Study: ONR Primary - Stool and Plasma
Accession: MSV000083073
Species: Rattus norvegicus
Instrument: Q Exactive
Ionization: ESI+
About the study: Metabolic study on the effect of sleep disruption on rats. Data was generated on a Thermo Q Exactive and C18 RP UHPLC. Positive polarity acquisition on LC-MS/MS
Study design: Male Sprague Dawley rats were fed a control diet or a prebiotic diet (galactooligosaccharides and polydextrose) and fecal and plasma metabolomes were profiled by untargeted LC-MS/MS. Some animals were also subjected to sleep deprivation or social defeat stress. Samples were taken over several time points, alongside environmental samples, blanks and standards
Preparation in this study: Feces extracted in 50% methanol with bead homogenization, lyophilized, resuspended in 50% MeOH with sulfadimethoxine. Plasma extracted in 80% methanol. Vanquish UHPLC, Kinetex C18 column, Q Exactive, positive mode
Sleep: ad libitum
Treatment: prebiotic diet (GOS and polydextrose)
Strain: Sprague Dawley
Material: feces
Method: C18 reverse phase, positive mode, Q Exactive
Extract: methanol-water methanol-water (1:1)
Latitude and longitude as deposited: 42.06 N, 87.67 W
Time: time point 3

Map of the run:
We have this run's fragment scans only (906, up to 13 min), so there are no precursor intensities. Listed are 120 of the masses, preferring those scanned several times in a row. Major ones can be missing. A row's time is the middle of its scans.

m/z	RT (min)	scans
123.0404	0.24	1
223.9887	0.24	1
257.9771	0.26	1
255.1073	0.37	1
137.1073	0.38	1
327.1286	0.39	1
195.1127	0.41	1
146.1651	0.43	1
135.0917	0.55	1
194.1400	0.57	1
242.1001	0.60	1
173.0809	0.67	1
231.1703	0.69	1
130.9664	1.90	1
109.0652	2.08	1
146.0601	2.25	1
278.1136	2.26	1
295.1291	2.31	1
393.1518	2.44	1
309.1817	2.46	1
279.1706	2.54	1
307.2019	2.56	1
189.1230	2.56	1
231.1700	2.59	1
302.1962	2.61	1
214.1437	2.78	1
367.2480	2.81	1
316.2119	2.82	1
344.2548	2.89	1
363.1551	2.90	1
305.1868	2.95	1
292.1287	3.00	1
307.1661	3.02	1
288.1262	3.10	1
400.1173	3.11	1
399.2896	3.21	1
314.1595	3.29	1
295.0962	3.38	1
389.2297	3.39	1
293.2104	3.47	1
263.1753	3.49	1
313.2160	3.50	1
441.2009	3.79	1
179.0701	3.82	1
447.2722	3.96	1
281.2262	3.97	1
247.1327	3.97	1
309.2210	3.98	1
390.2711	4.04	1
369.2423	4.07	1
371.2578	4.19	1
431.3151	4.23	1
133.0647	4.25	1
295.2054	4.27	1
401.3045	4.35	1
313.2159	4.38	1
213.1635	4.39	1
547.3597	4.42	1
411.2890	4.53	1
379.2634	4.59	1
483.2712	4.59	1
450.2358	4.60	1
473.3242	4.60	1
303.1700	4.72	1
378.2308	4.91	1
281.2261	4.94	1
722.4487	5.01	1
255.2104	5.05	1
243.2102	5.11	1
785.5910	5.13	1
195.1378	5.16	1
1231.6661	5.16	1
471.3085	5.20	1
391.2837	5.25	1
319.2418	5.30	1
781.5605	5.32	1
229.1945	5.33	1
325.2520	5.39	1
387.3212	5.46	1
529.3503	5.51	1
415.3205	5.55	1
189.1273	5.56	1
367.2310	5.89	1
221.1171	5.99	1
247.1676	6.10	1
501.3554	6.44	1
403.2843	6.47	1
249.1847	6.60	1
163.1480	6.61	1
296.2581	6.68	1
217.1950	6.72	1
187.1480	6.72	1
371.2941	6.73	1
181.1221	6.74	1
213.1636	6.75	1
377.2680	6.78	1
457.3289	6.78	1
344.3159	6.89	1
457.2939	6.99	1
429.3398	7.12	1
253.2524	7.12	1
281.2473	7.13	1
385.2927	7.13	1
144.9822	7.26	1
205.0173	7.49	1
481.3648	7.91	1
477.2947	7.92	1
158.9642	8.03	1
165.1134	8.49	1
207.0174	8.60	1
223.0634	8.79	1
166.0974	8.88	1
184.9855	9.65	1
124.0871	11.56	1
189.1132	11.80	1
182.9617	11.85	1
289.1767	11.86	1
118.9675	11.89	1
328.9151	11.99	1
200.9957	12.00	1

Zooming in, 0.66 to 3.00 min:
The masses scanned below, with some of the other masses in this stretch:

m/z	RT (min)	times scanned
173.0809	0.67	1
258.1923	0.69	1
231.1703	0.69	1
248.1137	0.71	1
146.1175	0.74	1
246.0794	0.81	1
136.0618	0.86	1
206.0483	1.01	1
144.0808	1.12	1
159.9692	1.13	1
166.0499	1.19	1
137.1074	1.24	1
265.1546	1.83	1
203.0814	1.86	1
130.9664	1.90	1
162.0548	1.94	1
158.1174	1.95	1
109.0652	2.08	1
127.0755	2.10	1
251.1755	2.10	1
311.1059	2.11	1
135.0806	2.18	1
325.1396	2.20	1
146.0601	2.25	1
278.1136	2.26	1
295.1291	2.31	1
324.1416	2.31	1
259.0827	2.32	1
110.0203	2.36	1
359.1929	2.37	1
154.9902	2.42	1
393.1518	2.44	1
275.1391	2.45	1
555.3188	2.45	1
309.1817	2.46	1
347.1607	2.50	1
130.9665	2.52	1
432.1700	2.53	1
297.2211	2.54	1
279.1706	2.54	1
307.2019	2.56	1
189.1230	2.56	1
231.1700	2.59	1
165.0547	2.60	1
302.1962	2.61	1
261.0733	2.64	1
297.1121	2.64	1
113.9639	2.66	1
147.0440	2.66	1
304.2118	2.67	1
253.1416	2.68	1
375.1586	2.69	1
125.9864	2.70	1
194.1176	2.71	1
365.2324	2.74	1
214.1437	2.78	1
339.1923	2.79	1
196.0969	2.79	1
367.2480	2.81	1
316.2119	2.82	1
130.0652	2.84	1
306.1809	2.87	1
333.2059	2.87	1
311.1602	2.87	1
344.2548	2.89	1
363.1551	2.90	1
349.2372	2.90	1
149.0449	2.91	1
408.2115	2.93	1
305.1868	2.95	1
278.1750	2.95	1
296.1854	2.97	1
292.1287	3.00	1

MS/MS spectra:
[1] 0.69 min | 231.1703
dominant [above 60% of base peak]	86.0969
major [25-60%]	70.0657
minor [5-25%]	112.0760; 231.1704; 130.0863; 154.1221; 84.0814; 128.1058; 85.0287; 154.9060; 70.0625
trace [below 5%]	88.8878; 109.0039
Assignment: Likely formula C11H22N2O3 ([M+H]+, ion C11H23N2O3+).
Peak assignments: m/z 231.1704 C11H23N2O3+ precursor; m/z 154.1221 C9H16NO+ (loss of C2H7NO2); m/z 130.0863 C6H12NO2+; m/z 112.0760 C6H10NO+; m/z 86.0969 C5H12N+; m/z 85.0287 C4H5O2+; m/z 84.0814 C5H10N+; m/z 70.0657 C4H8N+

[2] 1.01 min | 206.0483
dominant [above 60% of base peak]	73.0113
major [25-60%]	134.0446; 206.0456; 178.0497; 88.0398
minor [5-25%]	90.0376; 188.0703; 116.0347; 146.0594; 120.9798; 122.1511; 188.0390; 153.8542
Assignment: Likely formula C7H11NO4S ([M+H]+, ion C7H12NO4S+). Likely class: Carboxylic acids and derivatives.
Peak assignments: m/z 134.0446 C4H8NO4+ (loss of C3H4S); m/z 116.0347 C4H6NO3+ (loss of C3H6OS); m/z 90.0376 C3H8NS+; m/z 88.0398 C3H6NO2+; m/z 73.0113 C3H5S+
Candidates for C7H11NO4S [M+H]+, with the chance of each: CCC(=S)NC(CC(=O)O)C(=O)O (in silico): 0.19; something else: 0.81

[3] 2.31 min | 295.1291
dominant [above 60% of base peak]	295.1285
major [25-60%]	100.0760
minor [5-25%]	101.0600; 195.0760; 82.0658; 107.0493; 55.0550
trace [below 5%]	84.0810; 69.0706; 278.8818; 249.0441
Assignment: Ion formula probably C14H19N2O5+.
Peak assignments: m/z 295.1285 C14H19N2O5+ precursor; m/z 195.0760 C9H11N2O3+; m/z 107.0493 C7H7O+; m/z 101.0600 C5H9O2+; m/z 100.0760 C5H10NO+; m/z 84.0810 C5H10N+; m/z 82.0658 C5H8N+; m/z 69.0706 C5H9+; m/z 55.0550 C4H7+

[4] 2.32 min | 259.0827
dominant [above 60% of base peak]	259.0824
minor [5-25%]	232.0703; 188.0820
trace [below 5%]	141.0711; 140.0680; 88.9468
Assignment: The ion is C12H11N4O3+. This scan alone may not settle the call.

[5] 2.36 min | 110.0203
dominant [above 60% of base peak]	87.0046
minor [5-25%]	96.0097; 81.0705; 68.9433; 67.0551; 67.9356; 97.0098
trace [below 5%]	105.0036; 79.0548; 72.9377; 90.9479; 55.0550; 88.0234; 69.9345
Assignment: Reads as inorganic or metal-containing ion. This scan alone may not settle the call.

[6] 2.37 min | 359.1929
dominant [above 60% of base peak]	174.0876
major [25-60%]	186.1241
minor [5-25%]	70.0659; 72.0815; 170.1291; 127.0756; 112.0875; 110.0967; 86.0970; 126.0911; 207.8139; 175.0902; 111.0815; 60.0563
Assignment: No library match. No confident formula. Low-mass fragments fit 174.0876 C6H12N3O3+, 170.1291 C8H16N3O+, 127.0756 C7H11O2+, 126.0911 C7H12NO+, 110.0967 C7H12N+, 86.0970 C5H12N+.

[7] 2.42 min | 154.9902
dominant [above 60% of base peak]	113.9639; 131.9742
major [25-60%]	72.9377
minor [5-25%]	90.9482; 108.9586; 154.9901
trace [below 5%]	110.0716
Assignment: Reads as inorganic or metal-containing ion.

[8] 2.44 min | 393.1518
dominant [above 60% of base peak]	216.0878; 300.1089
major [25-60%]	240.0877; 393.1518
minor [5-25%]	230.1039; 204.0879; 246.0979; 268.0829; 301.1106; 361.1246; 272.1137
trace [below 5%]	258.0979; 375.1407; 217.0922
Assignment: [M+H]+ of C16H20N6O6; best candidate, uncertain: COC(=O)NC(C(=O)OC)C(O)Cc1c(C)nc2n(C)c3nc[nH]c3c(=O)n12. Likely class: Carboxylic acids and derivatives.
Peak assignments: m/z 393.1518 C16H21N6O6+ precursor; m/z 375.1407 C16H19N6O5+ (loss of H2O); m/z 361.1246 C15H17N6O5+ (loss of CH4O); m/z 300.1089 C14H14N5O3+ (loss of C2H7NO3); m/z 268.0829 C13H10N5O2+; m/z 246.0979 C10H16NO6+; m/z 230.1039 C11H12N5O+; m/z 204.0879 C9H10N5O+
Candidates for C16H20N6O6 [M+H]+, with the chance of each: COC(=O)NC(C(=O)OC)C(O)Cc1c(C)nc2n(C)c3nc[nH]c3c(=O)n12: 0.67; COC(=O)NC(CC(O)c1c(C)nc2n(C)c3nc[nH]c3c(=O)n12)C(=O)OC (in silico): 0.03; something else: 0.30

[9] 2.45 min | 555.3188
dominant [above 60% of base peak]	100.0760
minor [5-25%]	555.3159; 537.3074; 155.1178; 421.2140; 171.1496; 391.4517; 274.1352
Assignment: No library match. Formula candidates: C30H43N4O6+, score 0.10. Low-mass fragments fit 171.1496 C9H19N2O+, 155.1178 C8H15N2O+, 100.0760 C5H10NO+.

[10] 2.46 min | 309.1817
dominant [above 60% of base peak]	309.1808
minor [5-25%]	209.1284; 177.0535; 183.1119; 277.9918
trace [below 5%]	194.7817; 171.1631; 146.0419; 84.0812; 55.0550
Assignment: Ion formula probably C16H25N2O4+. This scan alone may not settle the call.

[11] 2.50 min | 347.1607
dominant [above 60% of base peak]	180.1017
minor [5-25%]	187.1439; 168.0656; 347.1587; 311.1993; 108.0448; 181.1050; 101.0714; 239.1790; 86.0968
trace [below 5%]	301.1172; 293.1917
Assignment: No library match. Formula candidates: C18H23N2O5+, score 0.22. Low-mass fragments fit 168.0656 C8H10NO3+, 108.0448 C6H6NO+, 101.0714 C4H9N2O+, 86.0968 C5H12N+.

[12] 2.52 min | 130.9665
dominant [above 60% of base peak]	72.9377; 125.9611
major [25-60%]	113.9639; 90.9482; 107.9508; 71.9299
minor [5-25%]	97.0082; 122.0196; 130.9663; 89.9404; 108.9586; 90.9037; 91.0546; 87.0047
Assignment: Reads as inorganic or metal-containing ion.

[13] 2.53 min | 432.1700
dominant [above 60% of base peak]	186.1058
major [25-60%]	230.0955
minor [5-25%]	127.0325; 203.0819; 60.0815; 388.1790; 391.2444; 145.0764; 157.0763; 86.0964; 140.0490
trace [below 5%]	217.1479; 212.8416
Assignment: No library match. Formula candidates: C20H26N5O4S+, score 0.47. Low-mass fragments fit 157.0763 C10H9N2+, 145.0764 C9H9N2+, 86.0964 C5H12N+.

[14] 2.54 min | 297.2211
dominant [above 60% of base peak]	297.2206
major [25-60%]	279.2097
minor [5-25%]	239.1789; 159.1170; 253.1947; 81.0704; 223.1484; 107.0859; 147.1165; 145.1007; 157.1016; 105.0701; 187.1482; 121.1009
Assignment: The ion is C21H29O+. Likely class: Steroids and steroid derivatives.
Peak assignments: m/z 297.2206 C21H29O+ precursor; m/z 253.1947 C19H25+ (loss of C2H4O); m/z 239.1789 C18H23+ (loss of C3H6O); m/z 223.1484 C17H19+ (loss of C4H10O); m/z 187.1482 C14H19+; m/z 159.1170 C12H15+; m/z 157.1016 C12H13+; m/z 147.1165 C11H15+; m/z 145.1007 C11H13+; m/z 121.1009 C9H13+; m/z 107.0859 C8H11+; m/z 105.0701 C8H9+; m/z 81.0704 C6H9+

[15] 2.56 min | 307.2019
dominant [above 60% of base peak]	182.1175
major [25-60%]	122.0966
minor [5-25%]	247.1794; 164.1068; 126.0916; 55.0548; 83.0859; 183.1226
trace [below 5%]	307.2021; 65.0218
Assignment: Ion formula probably C17H27N2O3+.
Peak assignments: m/z 307.2021 C17H27N2O3+ precursor; m/z 182.1175 C10H16NO2+; m/z 164.1068 C10H14NO+; m/z 126.0916 C7H12NO+; m/z 122.0966 C8H12N+; m/z 83.0859 C6H11+; m/z 55.0548 C4H7+

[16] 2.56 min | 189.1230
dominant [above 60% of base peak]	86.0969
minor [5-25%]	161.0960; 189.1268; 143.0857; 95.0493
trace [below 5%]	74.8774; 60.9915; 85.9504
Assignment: Likely formula C8H16N2O3 ([M+H]+, ion C8H17N2O3+).
Peak assignments: m/z 95.0493 C6H7O+; m/z 86.0969 C5H12N+
Candidates for C8H16N2O3 [M+H]+, with the chance of each: CCCNC(C)C(=O)NCC(=O)O (in silico): 0.11; Gly-Leu, CC(C)CC(NC(=O)CN)C(=O)O: 0.04; something else: 0.85

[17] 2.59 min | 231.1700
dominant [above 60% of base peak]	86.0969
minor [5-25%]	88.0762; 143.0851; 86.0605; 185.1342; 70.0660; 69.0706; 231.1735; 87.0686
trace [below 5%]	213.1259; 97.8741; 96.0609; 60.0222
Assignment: Ion formula probably C11H23N2O3+.
Peak assignments: m/z 88.0762 C4H10NO+; m/z 86.0969 C5H12N+; m/z 86.0605 C4H8NO+; m/z 70.0660 C4H8N+; m/z 69.0706 C5H9+
Candidates for C11H22N2O3 [M+H]+, with the chance of each: Leucylvaline, CC(C)CC(N)C(=O)NC(C(=O)O)C(C)C: 0.10; something else: 0.90

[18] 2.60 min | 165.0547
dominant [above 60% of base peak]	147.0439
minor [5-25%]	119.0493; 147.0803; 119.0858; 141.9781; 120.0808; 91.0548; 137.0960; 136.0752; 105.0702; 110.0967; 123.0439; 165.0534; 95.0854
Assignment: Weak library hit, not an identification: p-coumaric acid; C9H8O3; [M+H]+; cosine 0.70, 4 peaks. Formula candidates: C9H9O3+, score 0.93. The first would be C9H8O3 as [M+H]+. Assuming C9H9O3+: assigned product ions: 147.0439 C9H7O2+, 123.0439 C7H7O2+, 119.0493 C8H7O+, 91.0548 C7H7+. Mass differences fit H2O to 147.0439, CH2O2 to 119.0493, C2H2O3 to 91.0548.

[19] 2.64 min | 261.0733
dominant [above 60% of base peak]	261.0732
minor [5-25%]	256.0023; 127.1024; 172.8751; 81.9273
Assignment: Ion formula probably C12H14NaO5+. This ion alone may not settle the call.

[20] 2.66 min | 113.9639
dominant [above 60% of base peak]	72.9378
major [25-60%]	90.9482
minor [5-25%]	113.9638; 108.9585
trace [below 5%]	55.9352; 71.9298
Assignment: Reads as iron adduct ion (FeC2H4NO+).

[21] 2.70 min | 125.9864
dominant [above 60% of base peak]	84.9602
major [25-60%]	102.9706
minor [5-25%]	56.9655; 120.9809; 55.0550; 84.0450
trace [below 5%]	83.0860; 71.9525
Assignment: Reads as calcium adduct ion (CaC3H4NO2+).

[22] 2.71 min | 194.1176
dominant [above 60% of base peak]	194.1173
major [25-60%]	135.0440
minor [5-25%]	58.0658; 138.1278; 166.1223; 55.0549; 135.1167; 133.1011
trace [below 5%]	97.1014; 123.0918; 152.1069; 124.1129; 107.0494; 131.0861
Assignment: The ion is C11H16NO2+. This scan alone may not settle the call.
Peak assignments: m/z 194.1173 C11H16NO2+ precursor; m/z 166.1223 C10H16NO+ (loss of CO); m/z 152.1069 C9H14NO+ (loss of C2H2O); m/z 138.1278 C9H16N+ (loss of C2O2); m/z 135.1167 C10H15+ (loss of CHNO2); m/z 135.0440 C8H7O2+ (loss of C3H9N); m/z 133.1011 C10H13+ (loss of CH3NO2); m/z 131.0861 C10H11+ (loss of CH5NO2); m/z 124.1129 C8H14N+ (loss of C3H2O2); m/z 107.0494 C7H7O+ (loss of C4H9NO); m/z 97.1014 C7H13+ (loss of C4H3NO2); m/z 58.0658 C3H8N+; m/z 55.0549 C4H7+

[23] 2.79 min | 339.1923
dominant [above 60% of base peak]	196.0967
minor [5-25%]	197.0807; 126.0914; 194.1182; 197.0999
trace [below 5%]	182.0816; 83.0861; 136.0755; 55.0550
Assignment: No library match. Formula candidates: C17H27N2O5+, score 0.09. Low-mass fragments fit 126.0914 C7H12NO+.

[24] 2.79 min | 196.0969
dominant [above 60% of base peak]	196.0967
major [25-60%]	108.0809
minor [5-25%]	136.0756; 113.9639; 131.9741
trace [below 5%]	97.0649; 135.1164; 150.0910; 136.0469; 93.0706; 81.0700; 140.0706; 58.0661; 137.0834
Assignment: Likely formula C10H13NO3 ([M+H]+, ion C10H14NO3+).
Peak assignments: m/z 196.0967 C10H14NO3+ precursor; m/z 150.0910 C9H12NO+ (loss of CH2O2); m/z 140.0706 C7H10NO2+ (loss of C3H4O); m/z 136.0756 C8H10NO+ (loss of C2H4O2); m/z 108.0809 C7H10N+ (loss of C3H4O3); m/z 97.0649 C6H9O+ (loss of C4H5NO2); m/z 93.0706 C7H9+; m/z 81.0700 C6H9+; m/z 58.0661 C3H8N+
Candidates for C10H13NO3 [M+H]+, with the chance of each: 3-(5-formyl-2,4-dimethyl-1H-pyrrol-3-yl)propanoic acid, Cc1[nH]c(C=O)c(C)c1CCC(=O)O: 0.50; methyl 3-(2-formyl-4-methyl-1H-pyrrol-3-yl)propanoate, COC(=O)CCc1c(C)c[nH]c1C=O: 0.07; 3-(4-ethyl-5-formyl-1H-pyrrol-3-yl)propanoic acid, CCc1c(CCC(=O)O)c[nH]c1C=O: 0.06; something else: 0.37

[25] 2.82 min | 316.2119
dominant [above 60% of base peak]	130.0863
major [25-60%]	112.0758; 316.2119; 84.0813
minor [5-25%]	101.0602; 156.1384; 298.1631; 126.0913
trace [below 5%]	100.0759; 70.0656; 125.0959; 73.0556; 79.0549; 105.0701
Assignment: Likely formula C16H29NO5 ([M+H]+, ion C16H30NO5+).
Peak assignments: m/z 316.2119 C16H30NO5+ precursor; m/z 156.1384 C9H18NO+; m/z 130.0863 C6H12NO2+; m/z 126.0913 C7H12NO+; m/z 112.0758 C6H10NO+; m/z 101.0602 C5H9O2+; m/z 100.0759 C5H10NO+; m/z 84.0813 C5H10N+; m/z 70.0656 C4H8N+

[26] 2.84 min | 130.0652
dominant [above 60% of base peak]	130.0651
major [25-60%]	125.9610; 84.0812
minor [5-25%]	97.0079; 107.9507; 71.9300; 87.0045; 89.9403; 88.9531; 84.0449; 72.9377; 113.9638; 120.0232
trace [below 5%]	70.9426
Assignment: Ion formula probably C9H8N+. Some main peaks are unassigned, so the spectrum may be mixed.

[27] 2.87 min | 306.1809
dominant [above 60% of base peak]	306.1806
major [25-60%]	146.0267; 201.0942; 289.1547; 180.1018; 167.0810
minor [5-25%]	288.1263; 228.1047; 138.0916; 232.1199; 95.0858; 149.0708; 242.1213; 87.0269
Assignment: Ion formula probably C16H24N3O3+. This scan alone may not settle the call.
Peak assignments: m/z 306.1806 C16H24N3O3+ precursor; m/z 289.1547 C16H21N2O3+ (loss of NH3); m/z 180.1018 C10H14NO2+; m/z 167.0810 C8H11N2O2+; m/z 149.0708 C8H9N2O+; m/z 138.0916 C8H12NO+; m/z 95.0858 C7H11+

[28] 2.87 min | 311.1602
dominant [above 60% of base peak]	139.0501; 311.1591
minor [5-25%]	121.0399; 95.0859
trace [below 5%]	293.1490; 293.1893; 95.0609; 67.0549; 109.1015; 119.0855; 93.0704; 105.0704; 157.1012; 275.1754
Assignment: Ion formula probably C15H23N2O5+. The call may need more than this one scan.
Peak assignments: m/z 311.1591 C15H23N2O5+ precursor; m/z 293.1490 C15H21N2O4+ (loss of H2O); m/z 139.0501 C6H7N2O2+; m/z 121.0399 C6H5N2O+; m/z 95.0859 C7H11+

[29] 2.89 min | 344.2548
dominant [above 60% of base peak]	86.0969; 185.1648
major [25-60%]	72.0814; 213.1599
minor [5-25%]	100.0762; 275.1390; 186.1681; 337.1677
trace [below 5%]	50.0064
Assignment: Likely formula C17H33N3O4 ([M+H]+, ion C17H34N3O4+). Likely class: Polypeptides.
Peak assignments: m/z 213.1599 C11H21N2O2+; m/z 185.1648 C10H21N2O+; m/z 100.0762 C5H10NO+; m/z 86.0969 C5H12N+; m/z 72.0814 C4H10N+
Candidates for C17H33N3O4 [M+H]+, with the chance of each: Val-Ile-Ile, CCC(C)C(NC(=O)C(NC(=O)C(N)C(C)C)C(C)CC)C(=O)O: 0.06; Val-Ile-Leu, CCC(C)C(NC(=O)C(N)C(C)C)C(=O)NC(CC(C)C)C(=O)O: 0.04; Val-Leu-Ile, CCC(C)C(NC(=O)C(CC(C)C)NC(=O)C(N)C(C)C)C(=O)O: 0.03; something else: 0.87

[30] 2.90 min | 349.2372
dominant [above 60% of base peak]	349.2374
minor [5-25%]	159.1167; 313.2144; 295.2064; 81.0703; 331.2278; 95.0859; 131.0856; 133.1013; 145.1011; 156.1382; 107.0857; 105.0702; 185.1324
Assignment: Likely formula C21H32O4 ([M+H]+, ion C21H33O4+). Likely class: Steroids and steroid derivatives.
Peak assignments: m/z 349.2374 C21H33O4+ precursor; m/z 331.2278 C21H31O3+ (loss of H2O); m/z 295.2064 C21H27O+ (loss of 3 H2O); m/z 185.1324 C14H17+; m/z 159.1167 C12H15+; m/z 145.1011 C11H13+; m/z 133.1013 C10H13+; m/z 131.0856 C10H11+; m/z 107.0857 C8H11+; m/z 105.0702 C8H9+; m/z 95.0859 C7H11+; m/z 81.0703 C6H9+
Candidates for C21H32O4 [M+H]+, with the chance of each: Alfadolone, CC12CC(=O)C3C(CCC4CC(O)CCC43C)C1CCC2C(=O)CO: 0.22; 17alpha,21-Dihydroxypregnenolone, CC12CCC(O)CC1=CCC1C2CCC2(C)C1CCC2(O)C(=O)CO: 0.04; CC(=O)C1(O)CCC2C3CCC4CC(O)CCC4(C)C3C(=O)CC21C: 0.04; something else: 0.70

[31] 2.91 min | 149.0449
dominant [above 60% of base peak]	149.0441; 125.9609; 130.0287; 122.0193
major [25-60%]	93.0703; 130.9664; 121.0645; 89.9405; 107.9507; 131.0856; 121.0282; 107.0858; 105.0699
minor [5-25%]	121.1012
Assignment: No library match. No confident formula.

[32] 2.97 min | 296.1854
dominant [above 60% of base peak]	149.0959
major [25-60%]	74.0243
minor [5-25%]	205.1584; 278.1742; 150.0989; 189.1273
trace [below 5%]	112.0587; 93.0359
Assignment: Likely formula C16H25NO4 ([M+H]+, ion C16H26NO4+).
Peak assignments: m/z 205.1584 C14H21O+ (loss of C2H5NO3); m/z 189.1273 C13H17O+; m/z 149.0959 C10H13O+; m/z 74.0243 C2H4NO2+

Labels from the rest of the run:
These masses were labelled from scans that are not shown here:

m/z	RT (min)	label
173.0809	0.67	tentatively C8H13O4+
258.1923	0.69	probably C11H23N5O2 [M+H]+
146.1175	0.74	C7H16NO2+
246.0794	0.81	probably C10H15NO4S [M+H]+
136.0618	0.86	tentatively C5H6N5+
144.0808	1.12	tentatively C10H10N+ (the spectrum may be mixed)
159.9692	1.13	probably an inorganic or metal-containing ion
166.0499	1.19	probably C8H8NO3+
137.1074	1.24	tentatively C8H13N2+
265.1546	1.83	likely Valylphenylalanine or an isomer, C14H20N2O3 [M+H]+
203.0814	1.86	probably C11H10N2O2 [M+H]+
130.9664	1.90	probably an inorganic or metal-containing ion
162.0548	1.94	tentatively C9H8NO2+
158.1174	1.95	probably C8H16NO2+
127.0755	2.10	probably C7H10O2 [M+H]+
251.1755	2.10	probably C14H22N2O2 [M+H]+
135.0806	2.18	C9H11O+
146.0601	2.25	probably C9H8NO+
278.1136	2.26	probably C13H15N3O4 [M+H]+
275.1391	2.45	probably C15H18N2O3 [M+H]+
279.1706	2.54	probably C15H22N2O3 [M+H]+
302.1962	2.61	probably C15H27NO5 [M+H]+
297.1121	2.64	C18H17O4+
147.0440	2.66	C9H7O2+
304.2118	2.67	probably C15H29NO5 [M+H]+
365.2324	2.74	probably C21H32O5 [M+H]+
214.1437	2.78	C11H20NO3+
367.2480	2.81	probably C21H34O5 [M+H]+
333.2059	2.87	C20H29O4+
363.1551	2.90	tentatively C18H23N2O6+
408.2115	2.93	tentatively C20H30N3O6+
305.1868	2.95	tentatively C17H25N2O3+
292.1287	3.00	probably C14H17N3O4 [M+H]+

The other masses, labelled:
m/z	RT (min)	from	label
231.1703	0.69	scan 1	probably C11H22N2O3 [M+H]+
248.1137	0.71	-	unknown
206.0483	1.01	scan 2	probably C7H11NO4S [M+H]+
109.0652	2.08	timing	probably [M+H-H2O]+ of the molecule that gives 127.0755 (C7H10O2)
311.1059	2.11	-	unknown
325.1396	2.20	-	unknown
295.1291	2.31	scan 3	tentatively C14H19N2O5+
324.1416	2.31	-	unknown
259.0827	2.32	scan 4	probably C12H11N4O3+
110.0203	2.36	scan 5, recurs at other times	probably an inorganic or metal-containing ion (perhaps background, or a peak's tail)
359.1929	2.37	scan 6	unknown
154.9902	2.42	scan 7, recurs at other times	probably an inorganic or metal-containing ion (perhaps background, or a peak's tail)
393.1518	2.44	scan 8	tentatively COC(=O)NC(C(=O)OC)C(O)Cc1c(C)nc2n(C)c3nc[nH]c3c(=O)n12, C16H20N6O6 [M+H]+
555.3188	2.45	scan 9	unknown
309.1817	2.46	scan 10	tentatively C16H25N2O4+
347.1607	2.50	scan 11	unknown
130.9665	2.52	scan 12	probably an inorganic or metal-containing ion
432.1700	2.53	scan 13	unknown
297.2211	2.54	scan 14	C21H29O+
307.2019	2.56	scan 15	tentatively C17H27N2O3+
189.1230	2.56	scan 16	probably C8H16N2O3 [M+H]+
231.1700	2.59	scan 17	tentatively C11H23N2O3+
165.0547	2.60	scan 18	unknown
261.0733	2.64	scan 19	tentatively C12H14NaO5+
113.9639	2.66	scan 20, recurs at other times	probably an iron adduct ion (perhaps background, or a peak's tail)
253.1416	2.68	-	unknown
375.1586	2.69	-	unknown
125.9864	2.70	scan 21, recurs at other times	probably a calcium adduct ion (perhaps background, or a peak's tail)
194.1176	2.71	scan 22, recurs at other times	probably C11H16NO2+ (perhaps background, or a peak's tail)
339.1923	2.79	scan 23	unknown
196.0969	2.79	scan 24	probably C10H13NO3 [M+H]+
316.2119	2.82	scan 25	probably C16H29NO5 [M+H]+
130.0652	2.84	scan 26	tentatively C9H8N+ (the spectrum may be mixed)
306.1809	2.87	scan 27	tentatively C16H24N3O3+
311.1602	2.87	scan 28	tentatively C15H23N2O5+
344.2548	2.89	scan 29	probably C17H33N3O4 [M+H]+
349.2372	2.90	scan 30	probably C21H32O4 [M+H]+
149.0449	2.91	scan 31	unknown
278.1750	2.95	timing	probably [M+H-H2O]+ of the molecule that gives 296.1854 (C16H25NO4)
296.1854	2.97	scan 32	probably C16H25NO4 [M+H]+

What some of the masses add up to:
- At 2.10 min, 2 masses probably come from one molecule, C7H10O2: 127.0755 [M+H]+ and 109.0652 [M+H-H2O]+.
- At 2.97 min, 2 masses probably come from one molecule, C16H25NO4: 296.1854 [M+H]+ and 278.1750 [M+H-H2O]+.